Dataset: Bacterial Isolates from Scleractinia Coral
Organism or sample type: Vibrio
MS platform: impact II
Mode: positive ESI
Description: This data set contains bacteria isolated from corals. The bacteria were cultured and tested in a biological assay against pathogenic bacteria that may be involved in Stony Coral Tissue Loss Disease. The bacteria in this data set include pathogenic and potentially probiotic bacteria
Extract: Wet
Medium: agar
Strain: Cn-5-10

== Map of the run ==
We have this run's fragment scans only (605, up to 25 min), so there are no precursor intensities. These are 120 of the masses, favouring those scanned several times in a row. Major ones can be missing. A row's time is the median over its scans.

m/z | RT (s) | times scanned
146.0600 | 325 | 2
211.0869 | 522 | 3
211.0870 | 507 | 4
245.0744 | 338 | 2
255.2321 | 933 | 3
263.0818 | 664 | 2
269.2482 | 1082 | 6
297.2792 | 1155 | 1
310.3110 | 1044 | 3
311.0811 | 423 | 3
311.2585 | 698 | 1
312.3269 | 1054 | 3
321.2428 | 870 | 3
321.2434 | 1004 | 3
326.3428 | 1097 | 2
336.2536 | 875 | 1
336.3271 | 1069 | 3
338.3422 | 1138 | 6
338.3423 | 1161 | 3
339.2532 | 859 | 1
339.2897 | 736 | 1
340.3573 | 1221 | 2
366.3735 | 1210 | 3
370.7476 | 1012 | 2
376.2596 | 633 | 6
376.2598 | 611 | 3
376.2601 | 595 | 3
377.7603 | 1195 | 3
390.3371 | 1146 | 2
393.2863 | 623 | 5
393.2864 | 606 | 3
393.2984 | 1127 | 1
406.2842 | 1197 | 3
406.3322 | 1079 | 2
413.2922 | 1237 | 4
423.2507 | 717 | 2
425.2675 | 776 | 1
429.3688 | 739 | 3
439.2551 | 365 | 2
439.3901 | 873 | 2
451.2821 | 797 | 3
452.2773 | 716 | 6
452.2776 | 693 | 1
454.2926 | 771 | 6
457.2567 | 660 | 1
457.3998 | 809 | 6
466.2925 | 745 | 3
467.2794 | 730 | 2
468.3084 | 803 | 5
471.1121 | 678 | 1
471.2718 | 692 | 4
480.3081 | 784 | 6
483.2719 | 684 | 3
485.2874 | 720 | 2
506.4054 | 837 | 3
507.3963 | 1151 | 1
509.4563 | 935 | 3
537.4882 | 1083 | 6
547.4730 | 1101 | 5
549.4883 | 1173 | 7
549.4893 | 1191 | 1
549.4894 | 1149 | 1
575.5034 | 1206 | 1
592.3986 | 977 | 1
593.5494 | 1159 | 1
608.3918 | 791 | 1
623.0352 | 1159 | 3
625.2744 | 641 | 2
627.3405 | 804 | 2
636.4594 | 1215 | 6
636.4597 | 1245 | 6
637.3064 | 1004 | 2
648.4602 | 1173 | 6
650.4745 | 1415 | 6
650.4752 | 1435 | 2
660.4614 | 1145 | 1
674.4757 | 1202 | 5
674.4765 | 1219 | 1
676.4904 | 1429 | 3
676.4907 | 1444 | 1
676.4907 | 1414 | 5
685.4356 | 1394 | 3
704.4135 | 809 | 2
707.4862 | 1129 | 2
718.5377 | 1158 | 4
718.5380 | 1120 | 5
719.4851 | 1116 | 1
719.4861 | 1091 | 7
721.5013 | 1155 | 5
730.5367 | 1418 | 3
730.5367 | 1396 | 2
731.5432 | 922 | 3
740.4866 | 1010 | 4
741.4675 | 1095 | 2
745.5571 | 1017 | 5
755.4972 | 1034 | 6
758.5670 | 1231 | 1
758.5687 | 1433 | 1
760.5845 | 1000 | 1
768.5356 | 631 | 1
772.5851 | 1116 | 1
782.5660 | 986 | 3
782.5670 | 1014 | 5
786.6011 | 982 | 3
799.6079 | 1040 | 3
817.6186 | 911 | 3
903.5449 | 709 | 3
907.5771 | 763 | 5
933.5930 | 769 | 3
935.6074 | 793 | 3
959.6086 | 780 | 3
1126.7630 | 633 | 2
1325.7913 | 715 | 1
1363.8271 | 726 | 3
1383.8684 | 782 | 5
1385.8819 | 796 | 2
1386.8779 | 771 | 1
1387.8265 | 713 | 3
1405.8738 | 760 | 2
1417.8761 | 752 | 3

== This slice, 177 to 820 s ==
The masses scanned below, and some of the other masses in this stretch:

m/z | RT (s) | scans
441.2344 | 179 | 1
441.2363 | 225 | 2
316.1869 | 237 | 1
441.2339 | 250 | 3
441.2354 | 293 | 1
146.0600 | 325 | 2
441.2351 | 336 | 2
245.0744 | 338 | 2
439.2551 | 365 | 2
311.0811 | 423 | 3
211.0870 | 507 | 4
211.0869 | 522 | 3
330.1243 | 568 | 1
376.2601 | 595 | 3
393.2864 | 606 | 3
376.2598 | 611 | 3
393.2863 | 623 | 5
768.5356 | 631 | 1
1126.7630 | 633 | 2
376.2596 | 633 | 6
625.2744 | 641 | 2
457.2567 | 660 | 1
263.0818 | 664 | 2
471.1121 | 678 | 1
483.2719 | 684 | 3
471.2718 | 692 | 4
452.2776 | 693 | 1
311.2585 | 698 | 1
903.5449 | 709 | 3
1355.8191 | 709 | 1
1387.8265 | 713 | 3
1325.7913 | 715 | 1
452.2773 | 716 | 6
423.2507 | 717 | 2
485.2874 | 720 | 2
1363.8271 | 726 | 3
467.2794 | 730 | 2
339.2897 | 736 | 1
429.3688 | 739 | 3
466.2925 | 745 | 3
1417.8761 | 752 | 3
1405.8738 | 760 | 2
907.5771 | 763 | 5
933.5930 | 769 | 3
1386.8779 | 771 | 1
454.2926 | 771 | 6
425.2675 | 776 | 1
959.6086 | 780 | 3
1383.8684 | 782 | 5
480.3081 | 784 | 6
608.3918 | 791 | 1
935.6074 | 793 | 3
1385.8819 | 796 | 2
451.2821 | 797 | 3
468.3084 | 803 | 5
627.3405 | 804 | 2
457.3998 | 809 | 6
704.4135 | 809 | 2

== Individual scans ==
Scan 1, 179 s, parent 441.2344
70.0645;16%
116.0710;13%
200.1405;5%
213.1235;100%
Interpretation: Ion C20H33N4O7+, likely [M+H]+ of C20H32N4O7; structure open.
Annotated peaks:
- 70.0645 C4H8N+
- 116.0710 C5H10NO2+
- 200.1405 C9H18N3O2+
- 213.1235 C10H17N2O3+
Possible structures for C20H32N4O7 [M+H]+ (probability):
- CCC(C)C(NC(=O)C(N)CC(=O)O)C(=O)N1CCCC1C(=O)N1CCCC1C(=O)O (in silico) (0.04)
- CC(C)CC(N)C(=O)NC(CC(=O)O)C(=O)N1CCCC1C(=O)N1CCCC1C(=O)O (in silico) (0.03)
- CC(C)CC(NC(=O)C(N)CC(=O)O)C(=O)N1CCCC1C(=O)N1CCCC1C(=O)O (in silico) (0.03)
- something else (0.90)

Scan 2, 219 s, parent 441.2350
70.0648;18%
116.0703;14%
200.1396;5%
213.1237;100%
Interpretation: Ion C20H33N4O7+, likely [M+H]+ of C20H32N4O7; structure open.
Annotated peaks:
- 70.0648 C4H8N+
- 116.0703 C5H10NO2+
- 200.1396 C9H18N3O2+
- 213.1237 C10H17N2O3+
Possible structures for C20H32N4O7 [M+H]+ (probability):
- CCC(C)C(NC(=O)C(N)CC(=O)O)C(=O)N1CCCC1C(=O)N1CCCC1C(=O)O (in silico) (0.04)
- CC(C)CC(N)C(=O)NC(CC(=O)O)C(=O)N1CCCC1C(=O)N1CCCC1C(=O)O (in silico) (0.03)
- CC(C)CC(NC(=O)C(N)CC(=O)O)C(=O)N1CCCC1C(=O)N1CCCC1C(=O)O (in silico) (0.03)
- something else (0.90)

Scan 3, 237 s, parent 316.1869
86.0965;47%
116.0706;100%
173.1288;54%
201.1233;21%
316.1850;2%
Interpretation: Ion C14H26N3O5+, likely [M+H]+ of C14H25N3O5; structure open.
Annotated peaks:
- 86.0965 C5H12N+
- 116.0706 C5H10NO2+
- 173.1288 C8H17N2O2+
- 201.1233 C9H17N2O3+
- 316.1850 C14H26N3O5+ (precursor)
Possible structures for C14H25N3O5 [M+H]+ (probability):
- Ser-Ile-Pro, CCC(C)C(NC(=O)C(N)CO)C(=O)N1CCCC1C(=O)O (0.22)
- Ser-Leu-Pro, CC(C)CC(NC(=O)C(N)CO)C(=O)N1CCCC1C(=O)O (0.17)
- something else (0.61)

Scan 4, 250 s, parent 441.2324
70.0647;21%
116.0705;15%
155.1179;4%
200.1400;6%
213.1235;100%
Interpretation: Ion C20H33N4O7+, likely [M+H]+ of C20H32N4O7; structure open.
Annotated peaks:
- 70.0647 C4H8N+
- 116.0705 C5H10NO2+
- 200.1400 C9H18N3O2+
- 213.1235 C10H17N2O3+
Possible structures for C20H32N4O7 [M+H]+ (probability):
- CCC(C)C(NC(=O)C(N)CC(=O)O)C(=O)N1CCCC1C(=O)N1CCCC1C(=O)O (in silico) (0.04)
- CC(C)CC(N)C(=O)NC(CC(=O)O)C(=O)N1CCCC1C(=O)N1CCCC1C(=O)O (in silico) (0.03)
- CC(C)CC(NC(=O)C(N)CC(=O)O)C(=O)N1CCCC1C(=O)N1CCCC1C(=O)O (in silico) (0.03)
- something else (0.90)

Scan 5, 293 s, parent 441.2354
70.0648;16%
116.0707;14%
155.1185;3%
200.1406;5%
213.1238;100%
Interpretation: Ion C20H33N4O7+, likely [M+H]+ of C20H32N4O7; structure open.
Annotated peaks:
- 70.0648 C4H8N+
- 116.0707 C5H10NO2+
- 213.1238 C10H17N2O3+
Possible structures for C20H32N4O7 [M+H]+ (probability):
- CCC(C)C(NC(=O)C(N)CC(=O)O)C(=O)N1CCCC1C(=O)N1CCCC1C(=O)O (in silico) (0.04)
- CC(C)CC(N)C(=O)NC(CC(=O)O)C(=O)N1CCCC1C(=O)N1CCCC1C(=O)O (in silico) (0.03)
- CC(C)CC(NC(=O)C(N)CC(=O)O)C(=O)N1CCCC1C(=O)N1CCCC1C(=O)O (in silico) (0.03)
- something else (0.90)

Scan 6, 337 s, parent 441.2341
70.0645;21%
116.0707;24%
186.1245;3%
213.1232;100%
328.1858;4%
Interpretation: Ion C20H33N4O7+, likely [M+H]+ of C20H32N4O7; structure open.
Annotated peaks:
- 70.0645 C4H8N+
- 116.0707 C5H10NO2+
- 213.1232 C10H17N2O3+
Possible structures for C20H32N4O7 [M+H]+ (probability):
- CCC(C)C(NC(=O)C(N)CC(=O)O)C(=O)N1CCCC1C(=O)N1CCCC1C(=O)O (in silico) (0.04)
- CC(C)CC(N)C(=O)NC(CC(=O)O)C(=O)N1CCCC1C(=O)N1CCCC1C(=O)O (in silico) (0.03)
- CC(C)CC(NC(=O)C(N)CC(=O)O)C(=O)N1CCCC1C(=O)N1CCCC1C(=O)O (in silico) (0.03)
- something else (0.90)

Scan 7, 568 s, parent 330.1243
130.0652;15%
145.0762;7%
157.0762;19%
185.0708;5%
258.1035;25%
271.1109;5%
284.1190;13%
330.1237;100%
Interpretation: Best ion formula, uncertain: C20H16N3O2+.
Annotated peaks:
- 130.0652 C9H8N+
- 145.0762 C9H9N2+
- 157.0762 C10H9N2+
- 185.0708 C11H9N2O+
- 258.1035 C17H12N3+ loss of C3H4O2
- 284.1190 C19H14N3+ loss of CH2O2
- 330.1237 C20H16N3O2+ (precursor)

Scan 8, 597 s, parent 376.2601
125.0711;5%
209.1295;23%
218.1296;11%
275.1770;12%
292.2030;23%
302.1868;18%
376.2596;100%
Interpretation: Tentatively CC(C)(C)C(=O)Nc1cc(NC(=O)C(C)(C)C)cc(NC(=O)C(C)(C)C)c1 (C21H33N3O3, [M+H]+).
Annotated peaks:
- 125.0711 C6H9N2O+
- 209.1295 C11H17N2O2+
- 218.1296 C12H16N3O+
- 275.1770 C16H23N2O2+
- 292.2030 C16H26N3O2+ loss of C5H8O
- 302.1868 C17H24N3O2+ loss of C4H10O
- 376.2596 C21H34N3O3+ (precursor)
Possible structures for C21H33N3O3 [M+H]+ (probability):
- CC(C)(C)C(=O)Nc1cc(NC(=O)C(C)(C)C)cc(NC(=O)C(C)(C)C)c1 (0.68)
- something else (0.32)

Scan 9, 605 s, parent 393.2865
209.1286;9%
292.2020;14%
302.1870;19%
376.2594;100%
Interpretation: Tentatively CC(C)(C)C(=O)Nc1cc(NC(=O)C(C)(C)C)cc(NC(=O)C(C)(C)C)c1 (C21H33N3O3, [M+NH4]+).
Annotated peaks:
- 209.1286 C11H17N2O2+
- 292.2020 C16H26N3O2+
- 302.1870 C19H26O3+•
- 376.2594 C21H34N3O3+ loss of NH3
Possible structures for C21H33N3O3 [M+NH4]+ (probability):
- CC(C)(C)C(=O)Nc1cc(NC(=O)C(C)(C)C)cc(NC(=O)C(C)(C)C)c1 (0.65)
- N-[3,5-bis(2-methylbutanoylamino)phenyl]-2-methylbutanamide, CCC(C)C(=O)Nc1cc(NC(=O)C(C)CC)cc(NC(=O)C(C)CC)c1 (0.05)
- something else (0.30)

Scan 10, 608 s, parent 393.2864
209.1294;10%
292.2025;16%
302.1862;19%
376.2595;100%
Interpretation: Tentatively CC(C)(C)C(=O)Nc1cc(NC(=O)C(C)(C)C)cc(NC(=O)C(C)(C)C)c1 (C21H33N3O3, [M+NH4]+). Class: Benzene and substituted derivatives.
Annotated peaks:
- 209.1294 C11H17N2O2+
- 292.2025 C16H26N3O2+
- 302.1862 C19H26O3+•
- 376.2595 C21H34N3O3+ loss of NH3
Possible structures for C21H33N3O3 [M+NH4]+ (probability):
- CC(C)(C)C(=O)Nc1cc(NC(=O)C(C)(C)C)cc(NC(=O)C(C)(C)C)c1 (0.65)
- N-[3,5-bis(2-methylbutanoylamino)phenyl]-2-methylbutanamide, CCC(C)C(=O)Nc1cc(NC(=O)C(C)CC)cc(NC(=O)C(C)CC)c1 (0.05)
- something else (0.30)

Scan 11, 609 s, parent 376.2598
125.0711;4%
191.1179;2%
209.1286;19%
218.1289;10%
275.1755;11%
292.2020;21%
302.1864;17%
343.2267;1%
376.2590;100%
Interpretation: Elutes with scan 9, and the two masses fit one molecule, C21H33N3O3, as [M+NH4]+ there and [M+H]+ here. Tentatively CC(C)(C)C(=O)Nc1cc(NC(=O)C(C)(C)C)cc(NC(=O)C(C)(C)C)c1 (C21H33N3O3, [M+H]+). Class: Benzene and substituted derivatives.
Annotated peaks:
- 125.0711 C6H9N2O+
- 191.1179 C11H15N2O+
- 209.1286 C11H17N2O2+
- 218.1289 C12H16N3O+
- 275.1755 C16H23N2O2+
- 292.2020 C16H26N3O2+ loss of C5H8O
- 302.1864 C17H24N3O2+ loss of C4H10O
- 376.2590 C21H34N3O3+ (precursor)
Possible structures for C21H33N3O3 [M+H]+ (probability):
- CC(C)(C)C(=O)Nc1cc(NC(=O)C(C)(C)C)cc(NC(=O)C(C)(C)C)c1 (0.69)
- something else (0.31)

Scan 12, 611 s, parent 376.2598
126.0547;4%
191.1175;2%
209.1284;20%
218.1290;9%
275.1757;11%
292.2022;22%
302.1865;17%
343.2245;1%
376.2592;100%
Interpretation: Elutes with scan 9, and the two masses fit one molecule, C21H33N3O3, as [M+NH4]+ there and [M+H]+ here. Tentatively CC(C)(C)C(=O)Nc1cc(NC(=O)C(C)(C)C)cc(NC(=O)C(C)(C)C)c1 (C21H33N3O3, [M+H]+). Class: Benzene and substituted derivatives.
Annotated peaks:
- 126.0547 C6H8NO2+
- 191.1175 C11H15N2O+
- 209.1284 C11H17N2O2+
- 218.1290 C12H16N3O+
- 275.1757 C16H23N2O2+
- 292.2022 C16H26N3O2+ loss of C5H8O
- 302.1865 C17H24N3O2+ loss of C4H10O
- 376.2592 C21H34N3O3+ (precursor)
Possible structures for C21H33N3O3 [M+H]+ (probability):
- CC(C)(C)C(=O)Nc1cc(NC(=O)C(C)(C)C)cc(NC(=O)C(C)(C)C)c1 (0.69)
- something else (0.31)

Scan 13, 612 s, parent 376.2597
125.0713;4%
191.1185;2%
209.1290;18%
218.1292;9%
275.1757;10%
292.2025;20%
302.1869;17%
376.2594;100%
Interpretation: Comes out with scan 9, and together they fit one molecule, C21H33N3O3, as [M+NH4]+ there and [M+H]+ here. Tentatively CC(C)(C)C(=O)Nc1cc(NC(=O)C(C)(C)C)cc(NC(=O)C(C)(C)C)c1 (C21H33N3O3, [M+H]+).
Annotated peaks:
- 125.0713 C6H9N2O+
- 191.1185 C11H15N2O+
- 209.1290 C11H17N2O2+
- 218.1292 C12H16N3O+
- 275.1757 C16H23N2O2+
- 292.2025 C16H26N3O2+ loss of C5H8O
- 302.1869 C17H24N3O2+ loss of C4H10O
- 376.2594 C21H34N3O3+ (precursor)
Possible structures for C21H33N3O3 [M+H]+ (probability):
- CC(C)(C)C(=O)Nc1cc(NC(=O)C(C)(C)C)cc(NC(=O)C(C)(C)C)c1 (0.69)
- something else (0.31)

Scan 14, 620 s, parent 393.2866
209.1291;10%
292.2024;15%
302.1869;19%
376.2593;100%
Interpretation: Tentatively CC(C)(C)C(=O)Nc1cc(NC(=O)C(C)(C)C)cc(NC(=O)C(C)(C)C)c1 (C21H33N3O3, [M+NH4]+).
Annotated peaks:
- 209.1291 C11H17N2O2+
- 292.2024 C16H26N3O2+
- 302.1869 C19H26O3+•
- 376.2593 C21H34N3O3+ loss of NH3
Possible structures for C21H33N3O3 [M+NH4]+ (probability):
- CC(C)(C)C(=O)Nc1cc(NC(=O)C(C)(C)C)cc(NC(=O)C(C)(C)C)c1 (0.65)
- N-[3,5-bis(2-methylbutanoylamino)phenyl]-2-methylbutanamide, CCC(C)C(=O)Nc1cc(NC(=O)C(C)CC)cc(NC(=O)C(C)CC)c1 (0.05)
- something else (0.30)

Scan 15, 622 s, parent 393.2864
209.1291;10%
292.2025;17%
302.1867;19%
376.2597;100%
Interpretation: Tentatively CC(C)(C)C(=O)Nc1cc(NC(=O)C(C)(C)C)cc(NC(=O)C(C)(C)C)c1 (C21H33N3O3, [M+NH4]+). Class: Benzene and substituted derivatives.
Annotated peaks:
- 209.1291 C11H17N2O2+
- 292.2025 C16H26N3O2+
- 302.1867 C19H26O3+•
- 376.2597 C21H34N3O3+ loss of NH3
Possible structures for C21H33N3O3 [M+NH4]+ (probability):
- CC(C)(C)C(=O)Nc1cc(NC(=O)C(C)(C)C)cc(NC(=O)C(C)(C)C)c1 (0.65)
- N-[3,5-bis(2-methylbutanoylamino)phenyl]-2-methylbutanamide, CCC(C)C(=O)Nc1cc(NC(=O)C(C)CC)cc(NC(=O)C(C)CC)c1 (0.05)
- something else (0.30)

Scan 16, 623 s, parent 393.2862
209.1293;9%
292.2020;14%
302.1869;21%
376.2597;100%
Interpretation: Tentatively CC(C)(C)C(=O)Nc1cc(NC(=O)C(C)(C)C)cc(NC(=O)C(C)(C)C)c1 (C21H33N3O3, [M+NH4]+).
Annotated peaks:
- 209.1293 C11H17N2O2+
- 292.2020 C16H26N3O2+
- 302.1869 C19H26O3+•
- 376.2597 C21H34N3O3+ loss of NH3
Possible structures for C21H33N3O3 [M+NH4]+ (probability):
- CC(C)(C)C(=O)Nc1cc(NC(=O)C(C)(C)C)cc(NC(=O)C(C)(C)C)c1 (0.65)
- N-[3,5-bis(2-methylbutanoylamino)phenyl]-2-methylbutanamide, CCC(C)C(=O)Nc1cc(NC(=O)C(C)CC)cc(NC(=O)C(C)CC)c1 (0.05)
- something else (0.30)

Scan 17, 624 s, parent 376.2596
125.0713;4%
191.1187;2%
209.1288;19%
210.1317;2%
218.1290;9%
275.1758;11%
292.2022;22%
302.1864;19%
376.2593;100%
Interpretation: Tentatively CC(C)(C)C(=O)Nc1cc(NC(=O)C(C)(C)C)cc(NC(=O)C(C)(C)C)c1 (C21H33N3O3, [M+H]+).
Annotated peaks:
- 125.0713 C6H9N2O+
- 191.1187 C11H15N2O+
- 209.1288 C11H17N2O2+
- 218.1290 C12H16N3O+
- 275.1758 C16H23N2O2+
- 292.2022 C16H26N3O2+ loss of C5H8O
- 302.1864 C17H24N3O2+ loss of C4H10O
- 376.2593 C21H34N3O3+ (precursor)
Possible structures for C21H33N3O3 [M+H]+ (probability):
- CC(C)(C)C(=O)Nc1cc(NC(=O)C(C)(C)C)cc(NC(=O)C(C)(C)C)c1 (0.69)
- something else (0.31)

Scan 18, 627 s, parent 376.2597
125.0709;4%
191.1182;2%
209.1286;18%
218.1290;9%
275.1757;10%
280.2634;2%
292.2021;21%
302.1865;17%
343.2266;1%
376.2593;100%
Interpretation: Tentatively CC(C)(C)C(=O)Nc1cc(NC(=O)C(C)(C)C)cc(NC(=O)C(C)(C)C)c1 (C21H33N3O3, [M+H]+). Class: Benzene and substituted derivatives.
Annotated peaks:
- 125.0709 C6H9N2O+
- 191.1182 C11H15N2O+
- 209.1286 C11H17N2O2+
- 218.1290 C12H16N3O+
- 275.1757 C16H23N2O2+
- 280.2634 C18H34NO+ loss of C3N2O2
- 292.2021 C16H26N3O2+ loss of C5H8O
- 302.1865 C17H24N3O2+ loss of C4H10O
- 376.2593 C21H34N3O3+ (precursor)
Possible structures for C21H33N3O3 [M+H]+ (probability):
- CC(C)(C)C(=O)Nc1cc(NC(=O)C(C)(C)C)cc(NC(=O)C(C)(C)C)c1 (0.68)
- something else (0.32)

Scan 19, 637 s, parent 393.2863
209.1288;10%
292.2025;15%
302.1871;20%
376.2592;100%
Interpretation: Tentatively CC(C)(C)C(=O)Nc1cc(NC(=O)C(C)(C)C)cc(NC(=O)C(C)(C)C)c1 (C21H33N3O3, [M+NH4]+). Class: Benzene and substituted derivatives.
Annotated peaks:
- 209.1288 C11H17N2O2+
- 292.2025 C16H26N3O2+
- 302.1871 C19H26O3+•
- 376.2592 C21H34N3O3+ loss of NH3
Possible structures for C21H33N3O3 [M+NH4]+ (probability):
- CC(C)(C)C(=O)Nc1cc(NC(=O)C(C)(C)C)cc(NC(=O)C(C)(C)C)c1 (0.65)
- N-[3,5-bis(2-methylbutanoylamino)phenyl]-2-methylbutanamide, CCC(C)C(=O)Nc1cc(NC(=O)C(C)CC)cc(NC(=O)C(C)CC)c1 (0.05)
- something else (0.30)

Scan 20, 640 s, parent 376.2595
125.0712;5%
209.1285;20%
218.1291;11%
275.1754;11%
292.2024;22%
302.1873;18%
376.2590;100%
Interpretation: Tentatively CC(C)(C)C(=O)Nc1cc(NC(=O)C(C)(C)C)cc(NC(=O)C(C)(C)C)c1 (C21H33N3O3, [M+H]+).
Annotated peaks:
- 125.0712 C6H9N2O+
- 209.1285 C11H17N2O2+
- 218.1291 C12H16N3O+
- 275.1754 C16H23N2O2+
- 292.2024 C16H26N3O2+ loss of C5H8O
- 302.1873 C17H24N3O2+ loss of C4H10O
- 376.2590 C21H34N3O3+ (precursor)
Possible structures for C21H33N3O3 [M+H]+ (probability):
- CC(C)(C)C(=O)Nc1cc(NC(=O)C(C)(C)C)cc(NC(=O)C(C)(C)C)c1 (0.68)
- something else (0.32)

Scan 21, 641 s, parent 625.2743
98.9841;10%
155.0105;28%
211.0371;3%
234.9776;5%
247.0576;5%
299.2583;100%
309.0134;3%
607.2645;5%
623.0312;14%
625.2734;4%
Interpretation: Ion C24H51O14P2+, likely [M+H]+ of C24H50O14P2; structure open.
Annotated peaks:
- 98.9841 H4O4P+
- 155.0105 C3H8O5P+
- 234.9776 C3H9O8P2+
- 247.0576 C6H16O8P+
- 299.2583 C18H35O3+
- 607.2645 C24H49O13P2+ loss of H2O
- 625.2734 C24H51O14P2+ (precursor)
Possible structures for C24H50O14P2 [M+H]+ (probability):
- CCC(C)CCCCCCCCCCC(=O)OCC(O)COP(=O)(O)OCC(O)COP(=O)(O)OCC(O)CO (in silico) (0.09)
- CCCCCCCCCCCCCCC(=O)OCC(O)COP(=O)(O)OCC(O)COP(=O)(O)OCC(O)CO (in silico) (0.05)
- CC(C)CCCCCCCCCCCC(=O)OCC(O)COP(=O)(O)OCC(O)COP(=O)(O)OCC(O)CO (in silico) (0.04)
- something else (0.82)

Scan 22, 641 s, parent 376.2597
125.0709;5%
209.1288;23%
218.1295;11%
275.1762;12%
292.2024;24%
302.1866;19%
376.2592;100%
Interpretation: Tentatively CC(C)(C)C(=O)Nc1cc(NC(=O)C(C)(C)C)cc(NC(=O)C(C)(C)C)c1 (C21H33N3O3, [M+H]+). Class: Benzene and substituted derivatives.
Annotated peaks:
- 125.0709 C6H9N2O+
- 209.1288 C11H17N2O2+
- 218.1295 C12H16N3O+
- 275.1762 C16H23N2O2+
- 292.2024 C16H26N3O2+ loss of C5H8O
- 302.1866 C17H24N3O2+ loss of C4H10O
- 376.2592 C21H34N3O3+ (precursor)
Possible structures for C21H33N3O3 [M+H]+ (probability):
- CC(C)(C)C(=O)Nc1cc(NC(=O)C(C)(C)C)cc(NC(=O)C(C)(C)C)c1 (0.68)
- something else (0.32)

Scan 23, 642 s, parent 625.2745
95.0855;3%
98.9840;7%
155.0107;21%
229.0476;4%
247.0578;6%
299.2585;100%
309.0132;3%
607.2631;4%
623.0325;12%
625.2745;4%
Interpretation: Ion C24H51O14P2+, likely [M+H]+ of C24H50O14P2; structure open. Class: Glycerophospholipids.
Annotated peaks:
- 98.9840 H4O4P+
- 155.0107 C3H8O5P+
- 229.0476 C6H14O7P+
- 247.0578 C6H16O8P+
- 299.2585 C18H35O3+
- 607.2631 C24H49O13P2+ loss of H2O
- 625.2745 C24H51O14P2+ (precursor)
Possible structures for C24H50O14P2 [M+H]+ (probability):
- CCC(C)CCCCCCCCCCC(=O)OCC(O)COP(=O)(O)OCC(O)COP(=O)(O)OCC(O)CO (in silico) (0.09)
- CCCCCCCCCCCCCCC(=O)OCC(O)COP(=O)(O)OCC(O)COP(=O)(O)OCC(O)CO (in silico) (0.05)
- CC(C)CCCCCCCCCCCC(=O)OCC(O)COP(=O)(O)OCC(O)COP(=O)(O)OCC(O)CO (in silico) (0.04)
- something else (0.82)

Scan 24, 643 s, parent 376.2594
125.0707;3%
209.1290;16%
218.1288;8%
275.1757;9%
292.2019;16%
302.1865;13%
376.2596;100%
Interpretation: Tentatively CC(C)(C)C(=O)Nc1cc(NC(=O)C(C)(C)C)cc(NC(=O)C(C)(C)C)c1 (C21H33N3O3, [M+H]+).
Annotated peaks:
- 125.0707 C6H9N2O+
- 209.1290 C11H17N2O2+
- 218.1288 C12H16N3O+
- 275.1757 C16H23N2O2+
- 292.2019 C16H26N3O2+ loss of C5H8O
- 302.1865 C17H24N3O2+ loss of C4H10O
- 376.2596 C21H34N3O3+ (precursor)
Possible structures for C21H33N3O3 [M+H]+ (probability):
- CC(C)(C)C(=O)Nc1cc(NC(=O)C(C)(C)C)cc(NC(=O)C(C)(C)C)c1 (0.68)
- something else (0.32)

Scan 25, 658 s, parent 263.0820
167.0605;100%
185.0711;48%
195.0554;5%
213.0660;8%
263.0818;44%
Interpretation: Tentatively furan-2-yl(9H-pyrido[3,4-b]indol-1-yl)methanone, O=C(c1ccco1)c1nccc2c1[nH]c1ccccc12 (C16H10N2O2, [M+H]+).
Annotated peaks:
- 167.0605 C11H7N2+ loss of C5H4O2
- 195.0554 C12H7N2O+ loss of C4H4O
- 213.0660 C12H9N2O2+ loss of C4H2
- 263.0818 C16H11N2O2+ (precursor)
Possible structures for C16H10N2O2 [M+H]+ (probability):
- furan-2-yl(9H-pyrido[3,4-b]indol-1-yl)methanone, O=C(c1ccco1)c1nccc2c1[nH]c1ccccc12 (0.65)
- furan-2-yl(pyrrolo[1,2-a]quinoxalin-4-yl)methanone, O=C(c1ccco1)c1nc2ccccc2n2cccc12 (0.03)
- something else (0.32)

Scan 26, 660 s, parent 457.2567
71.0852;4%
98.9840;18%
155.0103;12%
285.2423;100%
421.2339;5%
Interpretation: Tentatively the lipid LPG 14:0 (C20H41O9P, [M+H]+).
Annotated peaks:
- 98.9840 H4O4P+
- 155.0103 C3H8O5P+
- 285.2423 C17H33O3+
- 421.2339 C20H38O7P+ loss of 2 H2O

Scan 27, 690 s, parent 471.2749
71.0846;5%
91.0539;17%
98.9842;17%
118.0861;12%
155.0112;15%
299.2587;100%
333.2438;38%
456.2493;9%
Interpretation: Tentatively the lipid LPG 15:0 (C21H43O9P, [M+H]+).
Annotated peaks:
- 91.0539 C7H7+
- 98.9842 H4O4P+
- 155.0112 C3H8O5P+
- 299.2587 C18H35O3+

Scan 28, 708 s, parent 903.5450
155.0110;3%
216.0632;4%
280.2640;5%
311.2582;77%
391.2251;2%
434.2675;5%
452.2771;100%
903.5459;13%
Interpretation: Best ion formula, uncertain: C42H85N2O14P2+.
Annotated peaks:
- 216.0632 C5H15NO6P+
- 280.2640 C18H34NO+
- 311.2582 C19H35O3+
- 452.2771 C21H43NO7P+
- 903.5459 C42H85N2O14P2+ (precursor)

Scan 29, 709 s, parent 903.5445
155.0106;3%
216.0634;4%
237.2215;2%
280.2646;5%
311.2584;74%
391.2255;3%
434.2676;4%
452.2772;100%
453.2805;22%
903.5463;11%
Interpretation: Best ion formula, uncertain: C42H85N2O14P2+.
Annotated peaks:
- 280.2646 C18H34NO+
- 311.2584 C19H35O3+
- 903.5463 C42H85N2O14P2+ (precursor)

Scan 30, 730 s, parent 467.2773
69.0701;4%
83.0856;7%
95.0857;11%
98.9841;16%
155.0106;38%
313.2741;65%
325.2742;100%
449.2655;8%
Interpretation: Candidate ion formulas, none certain: C22H44O8P+ 0.87; C27H40NaO5+ 0.08. Top candidate: [M+H]+ of C22H43O8P. Assuming C22H44O8P+: assigned product ions: 449.2655 C22H42O7P+, 325.2742 C20H37O3+, 313.2741 C19H37O3+, 155.0106 C3H8O5P+, 98.9841 H4O4P+, 95.0857 C7H11+, 83.0856 C6H11+.

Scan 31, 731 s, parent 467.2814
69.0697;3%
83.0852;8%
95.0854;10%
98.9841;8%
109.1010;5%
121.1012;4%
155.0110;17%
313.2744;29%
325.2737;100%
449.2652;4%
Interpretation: Low-mass fragments fit 95.0854 C7H11+, 83.0852 C6H11+.

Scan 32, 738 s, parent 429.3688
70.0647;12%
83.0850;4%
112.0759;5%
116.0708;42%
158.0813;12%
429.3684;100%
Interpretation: Ion C24H49N2O4+, likely [M+H]+ of C24H48N2O4; structure open.
Annotated peaks:
- 70.0647 C4H8N+
- 83.0850 C6H11+
- 112.0759 C6H10NO+
- 116.0708 C5H10NO2+
- 158.0813 C7H12NO3+
- 429.3684 C24H49N2O4+ (precursor)
Possible structures for C24H48N2O4 [M+H]+ (probability):
- CCCCCCCCCCCCCCCCC(O)CC(=O)NC(CCCN)C(=O)O (in silico) (0.13)
- CCCCCCCCCCCCCCCCOC(=O)CN(C)CCN(C)CC(=O)O (0.03)
- something else (0.84)

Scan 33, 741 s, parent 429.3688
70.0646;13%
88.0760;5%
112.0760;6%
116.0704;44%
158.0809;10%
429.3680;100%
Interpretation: Ion C24H49N2O4+, likely [M+H]+ of C24H48N2O4; structure open.
Annotated peaks:
- 70.0646 C4H8N+
- 88.0760 C4H10NO+
- 112.0760 C6H10NO+
- 116.0704 C5H10NO2+
- 158.0809 C7H12NO3+
- 429.3680 C24H49N2O4+ (precursor)
Possible structures for C24H48N2O4 [M+H]+ (probability):
- CCCCCCCCCCCCCCCCC(O)CC(=O)NC(CCCN)C(=O)O (in silico) (0.13)
- CCCCCCCCCCCCCCCCOC(=O)CN(C)CCN(C)CC(=O)O (0.03)
- something else (0.84)

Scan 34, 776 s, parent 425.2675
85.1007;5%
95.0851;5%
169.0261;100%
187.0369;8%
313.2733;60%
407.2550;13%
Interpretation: [M+H]+ of C20H41O7P; a weak lead is CCCCCCCCCCCCCCCC(=O)OCC(O)COP(=O)(O)OC or something close to it. Class: Glycerophospholipids.
Annotated peaks:
- 85.1007 C6H13+
- 95.0851 C7H11+
- 169.0261 C4H10O5P+
- 187.0369 C4H12O6P+
- 313.2733 C19H37O3+
- 407.2550 C20H40O6P+ loss of H2O

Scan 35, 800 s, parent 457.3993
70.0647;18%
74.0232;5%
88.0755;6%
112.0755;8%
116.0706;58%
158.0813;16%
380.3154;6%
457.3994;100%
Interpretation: Candidate ion formulas, none certain: C26H53N2O4+ 0.71. Top candidate: [M+H]+ of C26H52N2O4. Assuming C26H53N2O4+: peaks explained: 380.3154 C23H42NO3+, 158.0813 C7H12NO3+, 116.0706 C5H10NO2+, 112.0755 C6H10NO+, 88.0755 C4H10NO+, 74.0232 C2H4NO2+, 70.0647 C4H8N+.

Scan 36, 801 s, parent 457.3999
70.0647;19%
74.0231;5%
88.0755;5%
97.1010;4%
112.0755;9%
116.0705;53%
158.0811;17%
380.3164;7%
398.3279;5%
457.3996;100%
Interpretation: Candidate ion formulas, none certain: C26H53N2O4+ 0.53. Top candidate: [M+H]+ of C26H52N2O4. Assuming C26H53N2O4+: fragments: 398.3279 C23H44NO4+, 380.3164 C23H42NO3+, 158.0811 C7H12NO3+, 116.0705 C5H10NO2+, 112.0755 C6H10NO+, 97.1010 C7H13+, 88.0755 C4H10NO+, 74.0231 C2H4NO2+, 70.0647 C4H8N+.

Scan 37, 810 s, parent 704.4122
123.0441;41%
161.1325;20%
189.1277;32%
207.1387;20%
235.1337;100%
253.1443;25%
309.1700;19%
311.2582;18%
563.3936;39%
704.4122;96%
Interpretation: Best ion formula, uncertain: C35H63NO11P+.
Annotated peaks:
- 123.0441 C7H7O2+
- 161.1325 C12H17+
- 189.1277 C13H17O+
- 207.1387 C13H19O2+
- 235.1337 C14H19O3+
- 253.1443 C14H21O4+
- 309.1700 C17H25O5+
- 311.2582 C19H35O3+
- 563.3936 C33H55O7+
- 704.4122 C35H63NO11P+ (precursor)

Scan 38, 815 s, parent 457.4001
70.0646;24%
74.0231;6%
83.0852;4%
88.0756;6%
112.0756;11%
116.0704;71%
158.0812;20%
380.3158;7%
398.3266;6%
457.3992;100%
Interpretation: Candidate ion formulas, none certain: C26H53N2O4+ 0.66. Top candidate: [M+H]+ of C26H52N2O4. Assuming C26H53N2O4+: fragments: 398.3266 C23H44NO4+, 380.3158 C23H42NO3+, 158.0812 C7H12NO3+, 116.0704 C5H10NO2+, 112.0756 C6H10NO+, 88.0756 C4H10NO+, 83.0852 C6H11+, 74.0231 C2H4NO2+, 70.0646 C4H8N+.

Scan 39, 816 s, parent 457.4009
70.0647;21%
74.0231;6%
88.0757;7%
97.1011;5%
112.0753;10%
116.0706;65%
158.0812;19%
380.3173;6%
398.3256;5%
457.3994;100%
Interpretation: Candidate ion formulas, none certain: C26H53N2O4+ 0.51. Top candidate: [M+H]+ of C26H52N2O4. Assuming C26H53N2O4+: assigned product ions: 398.3256 C23H44NO4+, 380.3173 C23H42NO3+, 158.0812 C7H12NO3+, 116.0706 C5H10NO2+, 112.0753 C6H10NO+, 97.1011 C7H13+, 88.0757 C4H10NO+, 74.0231 C2H4NO2+, 70.0647 C4H8N+.

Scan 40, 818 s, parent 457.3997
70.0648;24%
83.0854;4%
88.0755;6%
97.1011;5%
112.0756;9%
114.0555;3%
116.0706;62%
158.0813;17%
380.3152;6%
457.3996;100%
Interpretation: Candidate ion formulas, none certain: C26H53N2O4+ 0.67. Top candidate: [M+H]+ of C26H52N2O4. Assuming C26H53N2O4+: fragments: 380.3152 C23H42NO3+, 158.0813 C7H12NO3+, 116.0706 C5H10NO2+, 114.0555 C5H8NO2+, 112.0756 C6H10NO+, 97.1011 C7H13+, 88.0755 C4H10NO+, 83.0854 C6H11+, 70.0648 C4H8N+.

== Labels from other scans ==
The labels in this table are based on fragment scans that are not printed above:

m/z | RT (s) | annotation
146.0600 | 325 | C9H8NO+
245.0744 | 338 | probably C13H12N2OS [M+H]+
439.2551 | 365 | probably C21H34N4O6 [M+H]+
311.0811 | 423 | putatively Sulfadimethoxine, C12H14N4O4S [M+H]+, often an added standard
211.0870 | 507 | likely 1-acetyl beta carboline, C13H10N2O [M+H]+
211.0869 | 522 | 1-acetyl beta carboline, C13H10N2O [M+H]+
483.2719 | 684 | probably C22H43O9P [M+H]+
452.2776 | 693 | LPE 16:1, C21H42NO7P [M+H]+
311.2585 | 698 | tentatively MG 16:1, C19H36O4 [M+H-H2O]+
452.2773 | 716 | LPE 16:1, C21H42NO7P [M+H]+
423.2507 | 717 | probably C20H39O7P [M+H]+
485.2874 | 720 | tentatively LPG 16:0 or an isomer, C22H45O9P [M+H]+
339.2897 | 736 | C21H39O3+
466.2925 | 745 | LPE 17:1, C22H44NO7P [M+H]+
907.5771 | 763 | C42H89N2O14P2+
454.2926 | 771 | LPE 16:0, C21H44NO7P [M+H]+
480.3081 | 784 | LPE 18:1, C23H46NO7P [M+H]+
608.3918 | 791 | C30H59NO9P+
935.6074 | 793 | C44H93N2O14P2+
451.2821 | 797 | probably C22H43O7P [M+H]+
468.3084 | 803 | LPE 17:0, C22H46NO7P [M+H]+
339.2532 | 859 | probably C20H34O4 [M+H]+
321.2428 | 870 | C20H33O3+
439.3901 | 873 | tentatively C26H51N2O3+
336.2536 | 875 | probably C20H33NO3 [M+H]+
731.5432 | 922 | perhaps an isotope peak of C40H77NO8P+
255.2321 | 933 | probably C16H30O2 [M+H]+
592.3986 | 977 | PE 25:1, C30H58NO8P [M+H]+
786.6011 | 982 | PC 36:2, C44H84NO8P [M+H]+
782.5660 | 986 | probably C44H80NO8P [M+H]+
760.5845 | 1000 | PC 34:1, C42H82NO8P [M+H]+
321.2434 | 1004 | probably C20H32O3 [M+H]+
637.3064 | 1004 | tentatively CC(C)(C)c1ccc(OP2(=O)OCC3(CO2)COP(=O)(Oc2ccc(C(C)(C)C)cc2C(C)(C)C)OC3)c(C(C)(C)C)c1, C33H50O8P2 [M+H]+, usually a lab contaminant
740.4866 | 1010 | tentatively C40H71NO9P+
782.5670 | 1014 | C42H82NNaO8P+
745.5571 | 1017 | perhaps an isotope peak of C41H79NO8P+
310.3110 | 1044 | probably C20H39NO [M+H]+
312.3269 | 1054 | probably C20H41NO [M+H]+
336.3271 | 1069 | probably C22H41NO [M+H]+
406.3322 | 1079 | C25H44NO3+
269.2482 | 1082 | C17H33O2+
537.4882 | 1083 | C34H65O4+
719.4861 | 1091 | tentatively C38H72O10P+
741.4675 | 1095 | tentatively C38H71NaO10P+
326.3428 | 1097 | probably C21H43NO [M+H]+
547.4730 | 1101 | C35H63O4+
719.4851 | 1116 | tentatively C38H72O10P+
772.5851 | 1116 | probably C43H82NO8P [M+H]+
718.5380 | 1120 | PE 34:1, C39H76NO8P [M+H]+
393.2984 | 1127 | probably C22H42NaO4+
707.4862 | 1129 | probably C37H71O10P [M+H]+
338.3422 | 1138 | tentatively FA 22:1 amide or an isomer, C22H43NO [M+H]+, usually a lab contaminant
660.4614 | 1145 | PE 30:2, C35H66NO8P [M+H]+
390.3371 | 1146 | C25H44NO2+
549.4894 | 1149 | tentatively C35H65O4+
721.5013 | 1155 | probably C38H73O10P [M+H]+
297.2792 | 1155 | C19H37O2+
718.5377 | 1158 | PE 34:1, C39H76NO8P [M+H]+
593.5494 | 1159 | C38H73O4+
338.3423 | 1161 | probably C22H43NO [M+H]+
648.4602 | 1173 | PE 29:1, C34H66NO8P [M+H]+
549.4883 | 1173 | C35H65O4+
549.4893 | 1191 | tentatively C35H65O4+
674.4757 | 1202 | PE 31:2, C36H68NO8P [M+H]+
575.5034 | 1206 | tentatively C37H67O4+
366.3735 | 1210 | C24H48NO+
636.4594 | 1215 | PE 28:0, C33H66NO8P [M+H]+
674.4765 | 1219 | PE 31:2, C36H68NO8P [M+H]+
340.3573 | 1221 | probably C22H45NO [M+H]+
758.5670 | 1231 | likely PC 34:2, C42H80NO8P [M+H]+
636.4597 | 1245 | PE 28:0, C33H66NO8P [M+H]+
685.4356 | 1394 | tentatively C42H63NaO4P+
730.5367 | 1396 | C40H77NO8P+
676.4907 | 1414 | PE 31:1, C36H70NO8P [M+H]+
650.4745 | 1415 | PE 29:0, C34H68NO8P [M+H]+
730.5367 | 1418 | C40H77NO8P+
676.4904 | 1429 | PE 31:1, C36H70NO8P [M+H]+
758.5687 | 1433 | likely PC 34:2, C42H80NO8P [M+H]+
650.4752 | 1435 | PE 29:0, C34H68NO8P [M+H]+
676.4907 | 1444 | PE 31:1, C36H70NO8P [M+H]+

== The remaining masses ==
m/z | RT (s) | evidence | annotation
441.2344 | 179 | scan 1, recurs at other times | probably C20H32N4O7 [M+H]+ (perhaps background, or a peak's tail)
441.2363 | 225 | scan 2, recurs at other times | probably C20H32N4O7 [M+H]+ (perhaps background, or a peak's tail)
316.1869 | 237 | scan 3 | probably C14H25N3O5 [M+H]+
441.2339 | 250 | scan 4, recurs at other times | probably C20H32N4O7 [M+H]+ (perhaps background, or a peak's tail)
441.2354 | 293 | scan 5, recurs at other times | probably C20H32N4O7 [M+H]+ (perhaps background, or a peak's tail)
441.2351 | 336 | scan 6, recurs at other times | probably C20H32N4O7 [M+H]+ (perhaps background, or a peak's tail)
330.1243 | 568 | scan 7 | tentatively C20H16N3O2+
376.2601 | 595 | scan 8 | tentatively CC(C)(C)C(=O)Nc1cc(NC(=O)C(C)(C)C)cc(NC(=O)C(C)(C)C)c1, C21H33N3O3 [M+H]+, usually a lab contaminant
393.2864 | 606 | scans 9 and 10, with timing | probably [M+NH4]+ of the molecule that gives 376.2598 (C21H33N3O3), usually a lab contaminant
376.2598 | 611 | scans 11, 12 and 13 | tentatively CC(C)(C)C(=O)Nc1cc(NC(=O)C(C)(C)C)cc(NC(=O)C(C)(C)C)c1, C21H33N3O3 [M+H]+, usually a lab contaminant
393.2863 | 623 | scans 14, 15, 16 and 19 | tentatively CC(C)(C)C(=O)Nc1cc(NC(=O)C(C)(C)C)cc(NC(=O)C(C)(C)C)c1, C21H33N3O3 [M+NH4]+, usually a lab contaminant
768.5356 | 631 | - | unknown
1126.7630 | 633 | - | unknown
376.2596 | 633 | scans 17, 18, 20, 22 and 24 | tentatively CC(C)(C)C(=O)Nc1cc(NC(=O)C(C)(C)C)cc(NC(=O)C(C)(C)C)c1, C21H33N3O3 [M+H]+, usually a lab contaminant
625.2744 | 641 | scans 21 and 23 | probably C24H50O14P2 [M+H]+
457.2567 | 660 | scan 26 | tentatively LPG 14:0, C20H41O9P [M+H]+
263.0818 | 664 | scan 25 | tentatively furan-2-yl(9H-pyrido[3,4-b]indol-1-yl)methanone, C16H10N2O2 [M+H]+
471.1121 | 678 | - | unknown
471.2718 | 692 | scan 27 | tentatively LPG 15:0, C21H43O9P [M+H]+
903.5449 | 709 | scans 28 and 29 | tentatively C42H85N2O14P2+
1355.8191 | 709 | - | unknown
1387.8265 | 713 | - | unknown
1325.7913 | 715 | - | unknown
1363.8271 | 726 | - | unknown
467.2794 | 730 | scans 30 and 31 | unknown
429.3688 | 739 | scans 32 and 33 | probably C24H48N2O4 [M+H]+
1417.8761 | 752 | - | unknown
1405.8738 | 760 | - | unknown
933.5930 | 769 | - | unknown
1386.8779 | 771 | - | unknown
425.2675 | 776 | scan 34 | tentatively CCCCCCCCCCCCCCCC(=O)OCC(O)COP(=O)(O)OC or an isomer, C20H41O7P [M+H]+
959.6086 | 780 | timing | probably [2M+H]+ of the molecule that gives 480.3081 (LPE 18:1)
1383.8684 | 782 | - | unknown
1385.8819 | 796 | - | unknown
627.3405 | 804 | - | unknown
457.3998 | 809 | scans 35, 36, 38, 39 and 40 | unknown
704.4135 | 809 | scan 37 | tentatively C35H63NO11P+
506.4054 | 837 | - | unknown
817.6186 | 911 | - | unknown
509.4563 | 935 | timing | probably [2M+H]+ of the molecule that gives 255.2321 (C16H30O2)
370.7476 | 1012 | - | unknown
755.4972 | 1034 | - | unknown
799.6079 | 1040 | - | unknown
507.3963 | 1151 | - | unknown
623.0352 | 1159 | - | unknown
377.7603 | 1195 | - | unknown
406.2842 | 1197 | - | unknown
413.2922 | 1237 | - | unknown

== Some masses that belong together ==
- At 611 s, 2 masses probably come from one molecule, tentatively CC(C)(C)C(=O)Nc1cc(NC(=O)C(C)(C)C)cc(NC(=O)C(C)(C)C)c1 (C21H33N3O3), usually a lab contaminant: 376.2598 [M+H]+ and 393.2864 [M+NH4]+.
- At 784 s, 2 masses probably come from one molecule, LPE 18:1 (C23H46NO7P): 480.3081 [M+H]+ and 959.6086 [2M+H]+.
- At 933 s, 2 masses probably come from one molecule, C16H30O2: 255.2321 [M+H]+ and 509.4563 [2M+H]+.